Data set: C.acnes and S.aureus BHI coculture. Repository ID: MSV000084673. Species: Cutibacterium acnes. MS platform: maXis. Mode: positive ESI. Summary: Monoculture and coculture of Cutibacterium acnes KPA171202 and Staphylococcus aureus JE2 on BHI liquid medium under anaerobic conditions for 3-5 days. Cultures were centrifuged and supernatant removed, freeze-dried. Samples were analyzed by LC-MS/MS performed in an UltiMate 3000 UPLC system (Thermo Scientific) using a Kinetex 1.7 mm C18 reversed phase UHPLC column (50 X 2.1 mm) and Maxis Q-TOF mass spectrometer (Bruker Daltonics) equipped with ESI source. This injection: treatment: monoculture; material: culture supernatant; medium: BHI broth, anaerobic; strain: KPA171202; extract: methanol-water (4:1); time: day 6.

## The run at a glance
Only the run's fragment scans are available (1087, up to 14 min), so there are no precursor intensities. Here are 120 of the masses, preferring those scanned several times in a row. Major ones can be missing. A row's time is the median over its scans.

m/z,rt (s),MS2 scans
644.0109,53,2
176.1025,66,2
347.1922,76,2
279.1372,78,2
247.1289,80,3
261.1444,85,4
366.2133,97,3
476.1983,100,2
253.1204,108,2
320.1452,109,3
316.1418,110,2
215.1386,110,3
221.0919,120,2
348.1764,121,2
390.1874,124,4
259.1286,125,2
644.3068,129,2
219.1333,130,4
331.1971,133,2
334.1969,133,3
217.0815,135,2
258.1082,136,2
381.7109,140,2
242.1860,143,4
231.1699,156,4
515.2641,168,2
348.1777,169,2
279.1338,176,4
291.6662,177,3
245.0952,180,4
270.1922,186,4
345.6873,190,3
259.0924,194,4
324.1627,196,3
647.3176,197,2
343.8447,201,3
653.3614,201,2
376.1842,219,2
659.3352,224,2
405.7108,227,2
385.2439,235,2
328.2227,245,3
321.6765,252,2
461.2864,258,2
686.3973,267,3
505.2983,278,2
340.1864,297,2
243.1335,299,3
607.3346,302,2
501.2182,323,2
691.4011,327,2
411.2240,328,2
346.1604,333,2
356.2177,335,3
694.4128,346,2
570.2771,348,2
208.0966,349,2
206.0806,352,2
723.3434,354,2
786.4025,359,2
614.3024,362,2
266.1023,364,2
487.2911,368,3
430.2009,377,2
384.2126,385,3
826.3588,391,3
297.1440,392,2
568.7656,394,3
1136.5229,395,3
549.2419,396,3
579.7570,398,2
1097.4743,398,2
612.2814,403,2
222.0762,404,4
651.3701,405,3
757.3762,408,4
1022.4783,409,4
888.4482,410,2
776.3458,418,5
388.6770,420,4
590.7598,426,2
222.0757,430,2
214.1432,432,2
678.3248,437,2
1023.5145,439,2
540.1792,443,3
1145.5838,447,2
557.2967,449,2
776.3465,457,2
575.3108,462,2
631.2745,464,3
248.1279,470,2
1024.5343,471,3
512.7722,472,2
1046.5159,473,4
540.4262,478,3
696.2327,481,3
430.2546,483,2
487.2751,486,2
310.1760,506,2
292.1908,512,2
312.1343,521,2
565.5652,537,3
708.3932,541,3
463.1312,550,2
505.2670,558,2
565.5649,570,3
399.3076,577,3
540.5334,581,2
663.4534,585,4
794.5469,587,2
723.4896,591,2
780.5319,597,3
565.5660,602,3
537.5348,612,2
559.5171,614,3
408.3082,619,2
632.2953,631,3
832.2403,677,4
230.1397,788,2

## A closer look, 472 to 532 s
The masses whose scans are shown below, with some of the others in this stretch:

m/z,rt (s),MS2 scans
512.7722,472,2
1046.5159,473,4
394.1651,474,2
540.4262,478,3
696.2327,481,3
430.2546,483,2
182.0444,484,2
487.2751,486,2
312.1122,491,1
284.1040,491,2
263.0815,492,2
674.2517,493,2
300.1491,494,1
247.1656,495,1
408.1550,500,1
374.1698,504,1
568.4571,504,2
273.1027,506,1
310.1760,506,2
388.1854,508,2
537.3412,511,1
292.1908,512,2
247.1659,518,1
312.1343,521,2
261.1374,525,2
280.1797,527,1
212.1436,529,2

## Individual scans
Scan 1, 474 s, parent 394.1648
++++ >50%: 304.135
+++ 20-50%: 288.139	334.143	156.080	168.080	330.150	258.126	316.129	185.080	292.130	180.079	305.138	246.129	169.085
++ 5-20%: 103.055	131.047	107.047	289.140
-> Ion formula probably C23H24NO5+.

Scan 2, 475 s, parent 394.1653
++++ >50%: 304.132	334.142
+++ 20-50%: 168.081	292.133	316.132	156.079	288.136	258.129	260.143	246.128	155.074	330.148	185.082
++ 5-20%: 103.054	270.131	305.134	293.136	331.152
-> Ion formula probably C23H24NO5+. Estimated probability 0.68.
Annotated peaks: 103.054 C8H7+; 156.079 C11H10N+; 168.081 C12H10N+; 260.143 C19H18N+; 288.136 C20H18NO+; 292.133 C19H18NO2+; 304.132 C20H18NO2+ (C3H6O3 lost); 316.132 C21H18NO2+ (C2H6O3 lost); 330.148 C22H20NO2+ (CH2O2 + H2O lost); 334.142 C21H20NO3+ (C2H4O2 lost)

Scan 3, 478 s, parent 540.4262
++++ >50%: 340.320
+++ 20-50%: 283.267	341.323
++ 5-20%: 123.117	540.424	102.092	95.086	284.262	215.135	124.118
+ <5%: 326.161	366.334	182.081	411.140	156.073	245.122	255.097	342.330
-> Low-mass fragments fit 123.117 C9H15+, 102.092 C5H12NO+.

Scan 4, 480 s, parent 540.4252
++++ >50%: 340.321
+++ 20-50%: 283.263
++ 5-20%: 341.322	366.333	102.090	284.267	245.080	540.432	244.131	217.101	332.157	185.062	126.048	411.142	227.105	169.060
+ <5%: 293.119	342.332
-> Ion formula probably C31H58NO6+.

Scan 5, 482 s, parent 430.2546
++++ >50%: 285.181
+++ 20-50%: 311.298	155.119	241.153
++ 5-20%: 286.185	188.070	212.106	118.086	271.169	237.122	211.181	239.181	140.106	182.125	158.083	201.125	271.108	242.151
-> Low-mass fragments fit 118.086 C5H12NO2+.

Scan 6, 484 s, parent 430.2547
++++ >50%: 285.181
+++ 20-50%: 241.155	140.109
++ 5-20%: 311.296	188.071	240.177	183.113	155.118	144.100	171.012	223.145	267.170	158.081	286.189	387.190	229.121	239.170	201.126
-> Low-mass fragments fit 158.081 C7H12NO3+, 155.118 C8H15N2O+.

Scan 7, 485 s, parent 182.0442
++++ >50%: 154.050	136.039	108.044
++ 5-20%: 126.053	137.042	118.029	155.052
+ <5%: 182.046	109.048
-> Ion formula probably C8H8NO4+. The call may need more than this one scan. Estimated probability 0.81.
Annotated peaks: 108.044 C6H6NO+ (C2H2O3 lost); 136.039 C7H6NO2+ (CH2O2 lost); 154.050 C7H8NO3+ (CO lost); 182.046 C8H8NO4+ (precursor)

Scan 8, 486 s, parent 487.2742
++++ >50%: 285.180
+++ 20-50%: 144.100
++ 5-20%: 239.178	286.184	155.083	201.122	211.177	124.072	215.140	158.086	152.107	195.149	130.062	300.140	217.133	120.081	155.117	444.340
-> Low-mass fragments fit 120.081 C8H10N+.

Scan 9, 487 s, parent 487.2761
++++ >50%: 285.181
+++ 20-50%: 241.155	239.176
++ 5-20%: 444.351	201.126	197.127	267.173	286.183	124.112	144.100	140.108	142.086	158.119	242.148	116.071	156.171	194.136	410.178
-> Low-mass fragments fit 142.086 C7H12NO2+, 124.112 C8H14N+, 116.071 C5H10NO2+.

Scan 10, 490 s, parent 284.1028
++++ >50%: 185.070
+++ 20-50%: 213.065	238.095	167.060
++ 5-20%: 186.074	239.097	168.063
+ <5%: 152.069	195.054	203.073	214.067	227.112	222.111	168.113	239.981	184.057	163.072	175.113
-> Ion C15H14N3O3+, likely [M+H]+ of C15H13N3O3; structure open. A better scan would help confirm this. Estimated probability 0.70.
Annotated peaks: 152.069 C8H10NO2+; 167.060 C11H7N2+; 185.070 C11H9N2O+ (C4H5NO2 lost); 195.054 C12H7N2O+ (C3H7NO2 lost); 213.065 C12H9N2O2+ (C3H5NO lost)

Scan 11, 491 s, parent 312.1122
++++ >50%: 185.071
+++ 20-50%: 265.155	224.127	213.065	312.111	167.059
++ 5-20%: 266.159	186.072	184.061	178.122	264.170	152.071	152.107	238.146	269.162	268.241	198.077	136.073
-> Composition C20H14N3O+; not identified further. A better scan would help confirm this.

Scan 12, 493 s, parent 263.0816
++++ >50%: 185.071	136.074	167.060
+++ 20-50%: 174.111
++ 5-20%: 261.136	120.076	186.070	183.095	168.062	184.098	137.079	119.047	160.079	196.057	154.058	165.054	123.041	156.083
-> Ion formula probably C16H11N2O2+. The call may need more than this one scan. Some main peaks are unassigned, so the spectrum may be mixed.

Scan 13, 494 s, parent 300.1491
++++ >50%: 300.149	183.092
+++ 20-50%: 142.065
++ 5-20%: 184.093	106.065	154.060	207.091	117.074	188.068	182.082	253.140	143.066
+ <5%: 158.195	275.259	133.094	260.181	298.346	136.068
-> Low-mass fragments fit 154.060 C6H8N3O2+, 142.065 C10H8N+, 106.065 C7H8N+.

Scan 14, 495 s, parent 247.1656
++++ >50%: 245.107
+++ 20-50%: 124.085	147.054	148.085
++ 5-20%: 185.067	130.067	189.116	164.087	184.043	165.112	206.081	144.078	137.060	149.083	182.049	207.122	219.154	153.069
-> Ion formula probably C12H19N6+. A better scan would help confirm this. Some main peaks are unassigned, so the spectrum may be mixed.

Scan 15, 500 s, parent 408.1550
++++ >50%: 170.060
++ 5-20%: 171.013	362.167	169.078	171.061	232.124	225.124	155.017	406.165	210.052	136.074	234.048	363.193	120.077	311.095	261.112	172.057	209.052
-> Ion formula probably C22H22N3O5+. Estimated probability 0.57.
Annotated peaks: 120.077 C3H10N3O2+; 170.060 C11H8NO+; 261.112 C15H17O4+

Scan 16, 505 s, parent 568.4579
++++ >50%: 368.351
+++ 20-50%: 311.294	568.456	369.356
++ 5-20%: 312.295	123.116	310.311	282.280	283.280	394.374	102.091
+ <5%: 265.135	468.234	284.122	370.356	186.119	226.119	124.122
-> Ion C33H62NO6+, likely [M+H]+ of C33H61NO6; structure open. A better scan would help confirm this. Estimated probability 0.75.
Annotated peaks: 102.091 C5H12NO+; 123.116 C9H15+; 311.294 C20H39O2+; 368.351 C23H46NO2+; 568.456 C33H62NO6+ (precursor)
Structure candidates for C33H61NO6 [M+H]+, most likely first: CCCCCCCCCCCCCCCCCC(=O)OCCN1C(C)(C)CC(OC(=O)CCC(=O)O)CC1(C)C (in silico) 15%; not listed 85%

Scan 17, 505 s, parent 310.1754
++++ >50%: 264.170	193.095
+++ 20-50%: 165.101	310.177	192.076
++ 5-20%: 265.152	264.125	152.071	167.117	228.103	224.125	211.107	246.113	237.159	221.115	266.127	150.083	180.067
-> Ion C15H24N3O4+, likely [M+H]+ of C15H23N3O4; structure open. Estimated probability 0.79.
Annotated peaks: 152.071 C8H10NO2+; 165.101 C9H13N2O+; 167.117 C9H15N2O+; 192.076 C9H10N3O2+; 211.107 C10H15N2O3+ (C5H9NO lost); 237.159 C13H21N2O2+ (C2H3NO2 lost); 264.170 C14H22N3O2+ (CH2O2 lost); 265.152 C14H21N2O3+ (CH3NO lost); 310.177 C15H24N3O4+ (precursor)

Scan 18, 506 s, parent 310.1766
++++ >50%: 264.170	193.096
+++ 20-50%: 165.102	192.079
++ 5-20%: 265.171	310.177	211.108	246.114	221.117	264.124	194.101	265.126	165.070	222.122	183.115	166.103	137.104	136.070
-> Ion C15H24N3O4+, likely [M+H]+ of C15H23N3O4; structure open. A better scan would help confirm this. Estimated probability 0.91.
Annotated peaks: 136.070 C3H10N3O3+; 165.070 C13H9+; 165.102 C9H13N2O+; 183.115 C14H15+; 193.096 C10H13N2O2+; 221.117 C13H17O3+ (C2H7N3O lost); 222.122 C11H16N3O2+ (C4H8O2 lost); 264.170 C14H22N3O2+ (CH2O2 lost); 310.177 C15H24N3O4+ (precursor)

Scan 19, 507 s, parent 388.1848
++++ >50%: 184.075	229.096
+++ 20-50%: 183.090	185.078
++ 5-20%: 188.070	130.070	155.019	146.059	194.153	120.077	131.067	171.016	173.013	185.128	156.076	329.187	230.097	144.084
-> Low-mass fragments fit 156.076 C6H10N3O2+.

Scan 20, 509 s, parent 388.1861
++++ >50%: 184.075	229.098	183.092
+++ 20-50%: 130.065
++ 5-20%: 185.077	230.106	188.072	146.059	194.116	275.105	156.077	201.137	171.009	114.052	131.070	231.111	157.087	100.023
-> Low-mass fragments fit 130.065 C9H8N+.

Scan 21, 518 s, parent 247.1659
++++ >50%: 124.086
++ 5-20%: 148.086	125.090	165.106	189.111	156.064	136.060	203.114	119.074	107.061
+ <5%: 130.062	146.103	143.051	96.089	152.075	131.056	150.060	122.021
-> Ion formula probably C12H19N6+. The call may need more than this one scan. Estimated probability 0.56.
Annotated peaks: 124.086 C6H10N3+; 148.086 C8H10N3+ (C4H9N3 lost)

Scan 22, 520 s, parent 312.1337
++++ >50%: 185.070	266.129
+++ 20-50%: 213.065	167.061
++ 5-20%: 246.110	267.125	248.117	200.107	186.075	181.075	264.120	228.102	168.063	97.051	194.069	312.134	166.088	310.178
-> [M+H]+ of C17H17N3O3; best candidate, uncertain: CC(C)C(NC(=O)c1cc2c(cn1)[nH]c1ccccc12)C(=O)O. Estimated probability 0.54.
Annotated peaks: 181.075 C12H9N2+; 185.070 C11H9N2O+; 213.065 C12H9N2O2+ (C5H9NO lost); 246.110 C14H16NO3+ (C3H2N2 lost); 248.117 C16H14N3+ (CH2O2 + H2O lost); 312.134 C17H18N3O3+ (precursor)
Structure candidates for C17H17N3O3 [M+H]+, most likely first: CC(C)C(NC(=O)c1cc2c(cn1)[nH]c1ccccc12)C(=O)O 54%; CC(C)C(NC(=O)c1nccc2c1[nH]c1ccccc12)C(=O)O (in silico) 5%; not listed 41%

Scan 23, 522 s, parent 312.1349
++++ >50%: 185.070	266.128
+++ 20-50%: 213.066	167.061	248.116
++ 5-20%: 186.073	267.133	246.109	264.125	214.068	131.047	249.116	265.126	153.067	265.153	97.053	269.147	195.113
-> Ion C17H18N3O3+, likely [M+H]+ of C17H17N3O3; structure open. A better scan would help confirm this. Estimated probability 0.81.
Annotated peaks: 167.061 C11H7N2+; 185.070 C11H9N2O+; 266.128 C16H16N3O+ (CH2O2 lost)
Structure candidates for C17H17N3O3 [M+H]+, most likely first: CC(C)C(NC(=O)c1cc2c(cn1)[nH]c1ccccc12)C(=O)O 11%; CC(C)(C)n1c(O)c(C=C2C=Nc3ccccc32)c(=O)[nH]c1=O 3%; not listed 86%

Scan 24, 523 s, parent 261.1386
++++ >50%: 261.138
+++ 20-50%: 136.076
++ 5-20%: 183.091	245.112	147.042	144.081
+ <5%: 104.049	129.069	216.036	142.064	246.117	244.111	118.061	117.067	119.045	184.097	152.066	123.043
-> Losses from the precursor: NH3 to 244.111, C6H6 to 183.091. Low-mass fragments fit 142.064 C10H8N+, 129.069 C10H9+, 104.049 C7H6N+.

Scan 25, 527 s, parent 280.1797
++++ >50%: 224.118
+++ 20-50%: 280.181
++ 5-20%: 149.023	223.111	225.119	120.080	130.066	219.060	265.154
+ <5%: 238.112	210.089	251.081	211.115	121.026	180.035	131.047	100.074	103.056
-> Low-mass fragments fit 120.080 C8H10N+. Ranked ion formulas (unconfirmed): C18H22N3+, score 0.08.

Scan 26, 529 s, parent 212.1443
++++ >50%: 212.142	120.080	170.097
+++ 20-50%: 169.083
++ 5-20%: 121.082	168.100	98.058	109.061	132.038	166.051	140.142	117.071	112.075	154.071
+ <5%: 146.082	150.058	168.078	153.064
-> Losses from the precursor: C3H6 to 170.097. Low-mass fragments fit 140.142 C9H18N+, 120.080 C8H10N+.

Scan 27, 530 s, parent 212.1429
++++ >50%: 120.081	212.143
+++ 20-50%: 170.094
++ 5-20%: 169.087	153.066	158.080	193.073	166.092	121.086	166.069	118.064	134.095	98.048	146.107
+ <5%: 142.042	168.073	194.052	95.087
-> Ion C15H18N+, likely [M+H]+ of C15H17N; structure open. Estimated probability 0.88.
Annotated peaks: 118.064 C8H8N+ (C7H10 lost); 120.081 C8H10N+ (C7H8 lost); 169.087 C12H11N+•; 212.143 C15H18N+ (precursor)

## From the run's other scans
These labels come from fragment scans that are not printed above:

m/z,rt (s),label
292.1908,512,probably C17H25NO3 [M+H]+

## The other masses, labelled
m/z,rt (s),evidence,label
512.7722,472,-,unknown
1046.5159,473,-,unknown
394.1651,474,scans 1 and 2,tentatively C23H24NO5+
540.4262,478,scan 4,tentatively C31H58NO6+
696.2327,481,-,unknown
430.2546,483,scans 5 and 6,unknown
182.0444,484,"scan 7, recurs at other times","tentatively C8H8NO4+ (perhaps background, or a peak's tail)"
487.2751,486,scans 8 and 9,unknown
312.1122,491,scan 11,probably C20H14N3O+
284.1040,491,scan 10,probably C15H13N3O3 [M+H]+
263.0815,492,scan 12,tentatively C16H11N2O2+ (the spectrum may be mixed)
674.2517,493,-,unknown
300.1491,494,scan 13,unknown
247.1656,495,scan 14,tentatively C12H19N6+ (the spectrum may be mixed)
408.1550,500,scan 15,tentatively C22H22N3O5+
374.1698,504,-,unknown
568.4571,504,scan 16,probably C33H61NO6 [M+H]+
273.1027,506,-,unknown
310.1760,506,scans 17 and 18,probably C15H23N3O4 [M+H]+
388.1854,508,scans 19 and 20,unknown
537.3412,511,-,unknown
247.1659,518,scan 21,tentatively C12H19N6+
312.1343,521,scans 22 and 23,"tentatively CC(C)C(NC(=O)c1cc2c(cn1)[nH]c1ccccc12)C(=O)O, C17H17N3O3 [M+H]+"
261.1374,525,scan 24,unknown
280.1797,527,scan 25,unknown
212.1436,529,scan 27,probably C15H17N [M+H]+